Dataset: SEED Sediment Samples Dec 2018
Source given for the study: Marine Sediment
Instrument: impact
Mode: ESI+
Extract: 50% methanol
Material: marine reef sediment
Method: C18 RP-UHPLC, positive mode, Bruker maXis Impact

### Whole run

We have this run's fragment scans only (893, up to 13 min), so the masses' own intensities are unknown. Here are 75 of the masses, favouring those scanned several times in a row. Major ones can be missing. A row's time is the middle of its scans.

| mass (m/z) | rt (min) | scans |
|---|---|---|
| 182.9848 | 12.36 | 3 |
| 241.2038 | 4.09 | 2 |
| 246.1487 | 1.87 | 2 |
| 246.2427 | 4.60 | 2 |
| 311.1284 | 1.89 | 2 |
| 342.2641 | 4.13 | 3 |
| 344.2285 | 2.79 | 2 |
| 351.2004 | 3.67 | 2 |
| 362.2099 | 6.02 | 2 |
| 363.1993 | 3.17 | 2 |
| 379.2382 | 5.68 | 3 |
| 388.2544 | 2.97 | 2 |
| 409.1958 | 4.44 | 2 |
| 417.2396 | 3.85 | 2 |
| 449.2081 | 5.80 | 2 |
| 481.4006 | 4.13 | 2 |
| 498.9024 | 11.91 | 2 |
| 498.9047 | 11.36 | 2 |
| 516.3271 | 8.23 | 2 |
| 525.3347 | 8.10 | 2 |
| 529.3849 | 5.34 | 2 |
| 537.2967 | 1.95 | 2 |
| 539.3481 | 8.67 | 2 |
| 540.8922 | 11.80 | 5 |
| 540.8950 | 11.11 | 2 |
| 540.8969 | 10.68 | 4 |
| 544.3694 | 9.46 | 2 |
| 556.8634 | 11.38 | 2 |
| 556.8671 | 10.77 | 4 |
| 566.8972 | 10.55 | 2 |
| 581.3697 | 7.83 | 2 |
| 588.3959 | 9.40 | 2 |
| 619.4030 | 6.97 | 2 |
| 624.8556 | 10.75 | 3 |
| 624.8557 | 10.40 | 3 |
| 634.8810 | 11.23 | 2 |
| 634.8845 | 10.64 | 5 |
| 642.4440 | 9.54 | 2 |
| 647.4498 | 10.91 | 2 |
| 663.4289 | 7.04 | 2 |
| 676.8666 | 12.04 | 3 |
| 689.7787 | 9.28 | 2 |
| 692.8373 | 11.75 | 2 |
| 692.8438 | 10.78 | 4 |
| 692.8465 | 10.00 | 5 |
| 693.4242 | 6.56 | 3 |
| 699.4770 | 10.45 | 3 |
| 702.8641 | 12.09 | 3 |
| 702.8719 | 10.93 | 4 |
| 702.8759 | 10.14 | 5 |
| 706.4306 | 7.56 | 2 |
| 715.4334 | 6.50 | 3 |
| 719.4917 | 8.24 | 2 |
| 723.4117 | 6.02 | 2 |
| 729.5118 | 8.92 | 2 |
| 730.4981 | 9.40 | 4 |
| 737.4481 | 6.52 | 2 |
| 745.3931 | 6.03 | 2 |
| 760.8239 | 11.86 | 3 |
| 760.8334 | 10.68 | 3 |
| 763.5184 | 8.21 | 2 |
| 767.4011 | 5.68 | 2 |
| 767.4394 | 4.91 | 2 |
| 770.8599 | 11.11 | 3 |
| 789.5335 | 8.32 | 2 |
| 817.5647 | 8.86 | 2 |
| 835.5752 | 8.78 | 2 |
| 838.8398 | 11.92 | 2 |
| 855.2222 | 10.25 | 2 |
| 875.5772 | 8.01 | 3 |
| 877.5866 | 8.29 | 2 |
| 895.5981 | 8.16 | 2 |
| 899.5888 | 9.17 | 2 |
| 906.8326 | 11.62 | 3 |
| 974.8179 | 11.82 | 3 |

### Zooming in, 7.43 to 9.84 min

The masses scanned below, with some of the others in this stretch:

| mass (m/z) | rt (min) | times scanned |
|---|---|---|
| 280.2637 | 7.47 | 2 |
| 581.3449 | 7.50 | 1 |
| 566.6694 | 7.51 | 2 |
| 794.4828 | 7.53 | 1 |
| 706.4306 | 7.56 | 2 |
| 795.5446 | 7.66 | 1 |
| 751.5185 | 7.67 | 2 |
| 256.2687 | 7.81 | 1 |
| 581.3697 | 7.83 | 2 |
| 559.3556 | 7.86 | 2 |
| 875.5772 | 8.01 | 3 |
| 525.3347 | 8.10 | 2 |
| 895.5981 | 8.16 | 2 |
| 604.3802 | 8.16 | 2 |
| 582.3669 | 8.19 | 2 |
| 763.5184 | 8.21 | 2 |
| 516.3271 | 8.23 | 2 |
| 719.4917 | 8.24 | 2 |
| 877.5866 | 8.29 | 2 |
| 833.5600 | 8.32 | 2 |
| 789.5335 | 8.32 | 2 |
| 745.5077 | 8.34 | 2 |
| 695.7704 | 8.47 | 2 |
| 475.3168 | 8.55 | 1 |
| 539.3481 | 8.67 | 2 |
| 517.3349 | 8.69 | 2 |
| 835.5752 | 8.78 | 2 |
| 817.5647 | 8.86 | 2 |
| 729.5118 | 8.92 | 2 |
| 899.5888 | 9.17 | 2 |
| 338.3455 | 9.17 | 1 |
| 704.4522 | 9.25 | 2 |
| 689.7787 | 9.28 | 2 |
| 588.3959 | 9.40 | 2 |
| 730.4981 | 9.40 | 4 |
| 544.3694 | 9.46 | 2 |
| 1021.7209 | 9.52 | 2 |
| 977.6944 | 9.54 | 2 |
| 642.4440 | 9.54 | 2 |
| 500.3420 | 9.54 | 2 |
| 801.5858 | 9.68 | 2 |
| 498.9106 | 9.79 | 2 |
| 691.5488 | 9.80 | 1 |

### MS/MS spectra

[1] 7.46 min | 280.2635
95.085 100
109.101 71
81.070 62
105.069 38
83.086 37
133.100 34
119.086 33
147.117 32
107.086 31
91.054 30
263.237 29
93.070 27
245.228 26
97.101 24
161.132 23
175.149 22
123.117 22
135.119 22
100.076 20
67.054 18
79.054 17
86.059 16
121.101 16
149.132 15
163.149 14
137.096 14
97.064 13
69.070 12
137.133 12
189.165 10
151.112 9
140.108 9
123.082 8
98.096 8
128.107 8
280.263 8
Tentatively the lipid FA 18:2 amide (C18H33NO, [M+H]+). (p = 0.56).
Fragment ions:
280.263 = precursor
263.237 = C18H31O+ (NH3 lost)
151.112 = C10H15O+ (C8H19N lost)
149.132 = C11H17+ (C7H17NO lost)
147.117 = C11H15+
137.133 = C10H17+ (C8H17NO lost)
137.096 = C9H13O+ (C9H21N lost)
133.100 = C10H13+
128.107 = C7H14NO+ (C11H20 lost)
123.117 = C9H15+ (C9H19NO lost)
121.101 = C9H13+ (C9H21NO lost)
119.086 = C9H11+
109.101 = C8H13+ (C10H21NO lost)
107.086 = C8H11+ (C10H23NO lost)
105.069 = C8H9+
100.076 = C5H10NO+ (C13H24 lost)
98.096 = C6H12N+ (C12H22O lost)
97.101 = C7H13+ (C11H21NO lost)
97.064 = C6H9O+ (C12H25N lost)
95.085 = C7H11+ (C11H23NO lost)
93.070 = C7H9+ (C11H25NO lost)
91.054 = C7H7+
86.059 = C4H8NO+ (C14H26 lost)
83.086 = C6H11+ (C12H23NO lost)
81.070 = C6H9+ (C12H25NO lost)
79.054 = C6H7+
69.070 = C5H9+
67.054 = C5H7+

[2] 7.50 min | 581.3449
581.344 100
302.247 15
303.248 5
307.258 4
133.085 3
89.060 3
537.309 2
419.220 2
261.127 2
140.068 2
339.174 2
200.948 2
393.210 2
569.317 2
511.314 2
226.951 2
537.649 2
Tentative composition C33H54ClO4S+. A better scan would help confirm this.

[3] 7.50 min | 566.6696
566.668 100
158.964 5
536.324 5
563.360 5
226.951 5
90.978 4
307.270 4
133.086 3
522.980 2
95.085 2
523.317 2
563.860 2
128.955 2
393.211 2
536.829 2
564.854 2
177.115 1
Reads as inorganic or metal-containing ion. A better scan would help confirm this. (p = 0.78)

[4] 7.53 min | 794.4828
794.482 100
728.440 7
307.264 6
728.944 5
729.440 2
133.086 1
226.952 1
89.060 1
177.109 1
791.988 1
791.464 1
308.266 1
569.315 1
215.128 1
Low-mass fragments fit 133.086 C6H13O3+, 89.060 C4H9O2+. No formula scored well. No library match.

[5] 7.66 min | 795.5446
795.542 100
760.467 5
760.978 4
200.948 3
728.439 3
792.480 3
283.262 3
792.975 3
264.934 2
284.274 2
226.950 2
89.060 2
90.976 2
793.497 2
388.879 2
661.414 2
Tentative composition C39H80NaO14+. Another ion of the same compound would help confirm this.

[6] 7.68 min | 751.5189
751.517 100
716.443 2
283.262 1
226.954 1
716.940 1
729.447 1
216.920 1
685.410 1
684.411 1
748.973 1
Tentative composition C37H76NaO13+. Another ion of the same compound would help confirm this.

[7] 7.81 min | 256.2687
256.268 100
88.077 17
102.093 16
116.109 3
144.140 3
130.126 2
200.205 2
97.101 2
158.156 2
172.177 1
Neutral losses: C4H8 to 200.205. No formula scored well. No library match.

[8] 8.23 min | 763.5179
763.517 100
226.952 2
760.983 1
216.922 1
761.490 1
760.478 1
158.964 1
Tentative composition C38H76NaO13+. A better scan would help confirm this.

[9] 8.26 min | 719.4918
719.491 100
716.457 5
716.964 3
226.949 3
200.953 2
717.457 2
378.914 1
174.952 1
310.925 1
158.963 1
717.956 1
Tentative composition C36H72NaO12+. Another ion of the same compound would help confirm this.

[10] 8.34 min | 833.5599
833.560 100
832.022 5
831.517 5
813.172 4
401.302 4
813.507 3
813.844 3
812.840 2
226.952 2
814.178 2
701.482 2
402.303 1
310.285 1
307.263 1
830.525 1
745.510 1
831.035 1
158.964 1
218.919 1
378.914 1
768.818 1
Tentative composition C42H82NaO14+. Another ion of the same compound would help confirm this.

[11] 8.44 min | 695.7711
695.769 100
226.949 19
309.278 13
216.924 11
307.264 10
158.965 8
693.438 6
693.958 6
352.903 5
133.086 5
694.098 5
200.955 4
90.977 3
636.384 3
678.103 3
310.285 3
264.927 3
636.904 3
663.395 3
Reads as inorganic or metal-containing ion. (p = 0.80)

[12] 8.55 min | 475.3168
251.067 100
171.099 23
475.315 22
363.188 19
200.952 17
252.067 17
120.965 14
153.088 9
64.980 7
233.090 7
Ion C23H49NaO6P+, likely [M+Na]+ of C23H49O6P; structure open.

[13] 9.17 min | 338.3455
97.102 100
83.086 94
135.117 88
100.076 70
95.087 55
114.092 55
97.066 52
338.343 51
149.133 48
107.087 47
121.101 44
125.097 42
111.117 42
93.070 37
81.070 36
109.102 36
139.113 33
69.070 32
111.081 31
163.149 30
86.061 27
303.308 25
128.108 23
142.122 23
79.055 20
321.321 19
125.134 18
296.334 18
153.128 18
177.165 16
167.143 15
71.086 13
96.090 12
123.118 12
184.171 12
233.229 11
Neutral losses: H2O + NH3 to 303.308, C2H2O to 296.334. Low-mass fragments fit 135.117 C10H15+, 121.101 C9H13+, 111.117 C8H15+, 111.081 C7H11O+, 93.070 C7H9+, 79.055 C6H7+, 71.086 C5H11+, 69.070 C5H9+. No formula scored well. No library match.

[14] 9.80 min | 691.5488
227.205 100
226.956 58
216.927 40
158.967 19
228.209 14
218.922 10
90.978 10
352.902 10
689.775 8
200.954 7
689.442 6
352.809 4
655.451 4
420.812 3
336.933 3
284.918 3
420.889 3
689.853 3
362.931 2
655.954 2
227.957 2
Reads as inorganic or metal-containing ion. (p = 0.65)

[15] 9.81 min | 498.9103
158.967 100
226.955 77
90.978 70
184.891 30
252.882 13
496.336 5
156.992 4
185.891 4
Reads as inorganic or metal-containing ion. (p = 0.80)

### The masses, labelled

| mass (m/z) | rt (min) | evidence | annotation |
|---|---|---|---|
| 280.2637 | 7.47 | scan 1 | tentatively FA 18:2 amide, C18H33NO [M+H]+ |
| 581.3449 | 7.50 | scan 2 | tentatively C33H54ClO4S+ |
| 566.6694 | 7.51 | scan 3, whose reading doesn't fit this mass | unknown |
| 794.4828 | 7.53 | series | likely an ethoxylated polymer, in a series with steps of C2H4O |
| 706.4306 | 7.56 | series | likely an ethoxylated polymer, in a series with steps of C2H4O |
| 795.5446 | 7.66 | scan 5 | tentatively C39H80NaO14+ |
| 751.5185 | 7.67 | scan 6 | tentatively C37H76NaO13+ |
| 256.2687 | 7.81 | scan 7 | unknown |
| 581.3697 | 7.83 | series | likely an ethoxylated polymer, in a series with steps of C2H4O |
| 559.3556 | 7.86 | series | likely an ethoxylated polymer, in a series with steps of C2H4O |
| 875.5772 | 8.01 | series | likely an ethoxylated polymer, in a series with steps of C2H4O |
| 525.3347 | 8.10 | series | likely an ethoxylated polymer, in a series with steps of C2H4O |
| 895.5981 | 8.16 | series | likely an ethoxylated polymer, in a series with steps of C2H4O |
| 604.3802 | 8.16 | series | likely an ethoxylated polymer, in a series with steps of C2H4O |
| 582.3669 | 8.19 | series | likely an ethoxylated polymer, in a series with steps of C2H4O |
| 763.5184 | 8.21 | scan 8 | tentatively C38H76NaO13+, in a PEG-type series, so probably a contaminant |
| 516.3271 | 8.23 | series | likely an ethoxylated polymer, in a series with steps of C2H4O |
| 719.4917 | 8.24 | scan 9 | tentatively C36H72NaO12+, in a PEG-type series, so probably a contaminant |
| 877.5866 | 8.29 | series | likely an ethoxylated polymer, in a series with steps of C2H4O |
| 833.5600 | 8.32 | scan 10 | tentatively C42H82NaO14+, in a PEG-type series, so probably a contaminant |
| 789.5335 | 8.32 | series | likely an ethoxylated polymer, in a series with steps of C2H4O |
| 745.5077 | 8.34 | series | likely an ethoxylated polymer, in a series with steps of C2H4O |
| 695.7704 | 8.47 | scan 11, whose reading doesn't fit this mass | unknown |
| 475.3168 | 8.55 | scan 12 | probably C23H49O6P [M+Na]+ |
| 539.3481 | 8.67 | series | likely an ethoxylated polymer, in a series with steps of C2H4O |
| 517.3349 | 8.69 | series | likely an ethoxylated polymer, in a series with steps of C2H4O |
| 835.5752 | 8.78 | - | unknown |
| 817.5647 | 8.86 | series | likely an ethoxylated polymer, in a series with steps of C2H4O |
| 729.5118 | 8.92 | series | likely an ethoxylated polymer, in a series with steps of C2H4O |
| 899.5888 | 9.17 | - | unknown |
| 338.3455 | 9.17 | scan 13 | unknown |
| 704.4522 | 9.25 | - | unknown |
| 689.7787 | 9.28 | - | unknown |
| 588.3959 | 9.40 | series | likely an ethoxylated polymer, in a series with steps of C2H4O |
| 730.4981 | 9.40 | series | likely an ethoxylated polymer, in a series with steps of C2H4O |
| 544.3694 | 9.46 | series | likely an ethoxylated polymer, in a series with steps of C2H4O |
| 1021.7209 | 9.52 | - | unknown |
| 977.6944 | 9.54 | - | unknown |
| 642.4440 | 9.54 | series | likely an ethoxylated polymer, in a series with steps of C2H4O |
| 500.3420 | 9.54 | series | likely an ethoxylated polymer, in a series with steps of C2H4O |
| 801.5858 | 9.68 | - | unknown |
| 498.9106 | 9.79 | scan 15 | probably an inorganic or metal-containing ion |
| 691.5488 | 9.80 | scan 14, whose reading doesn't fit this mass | unknown |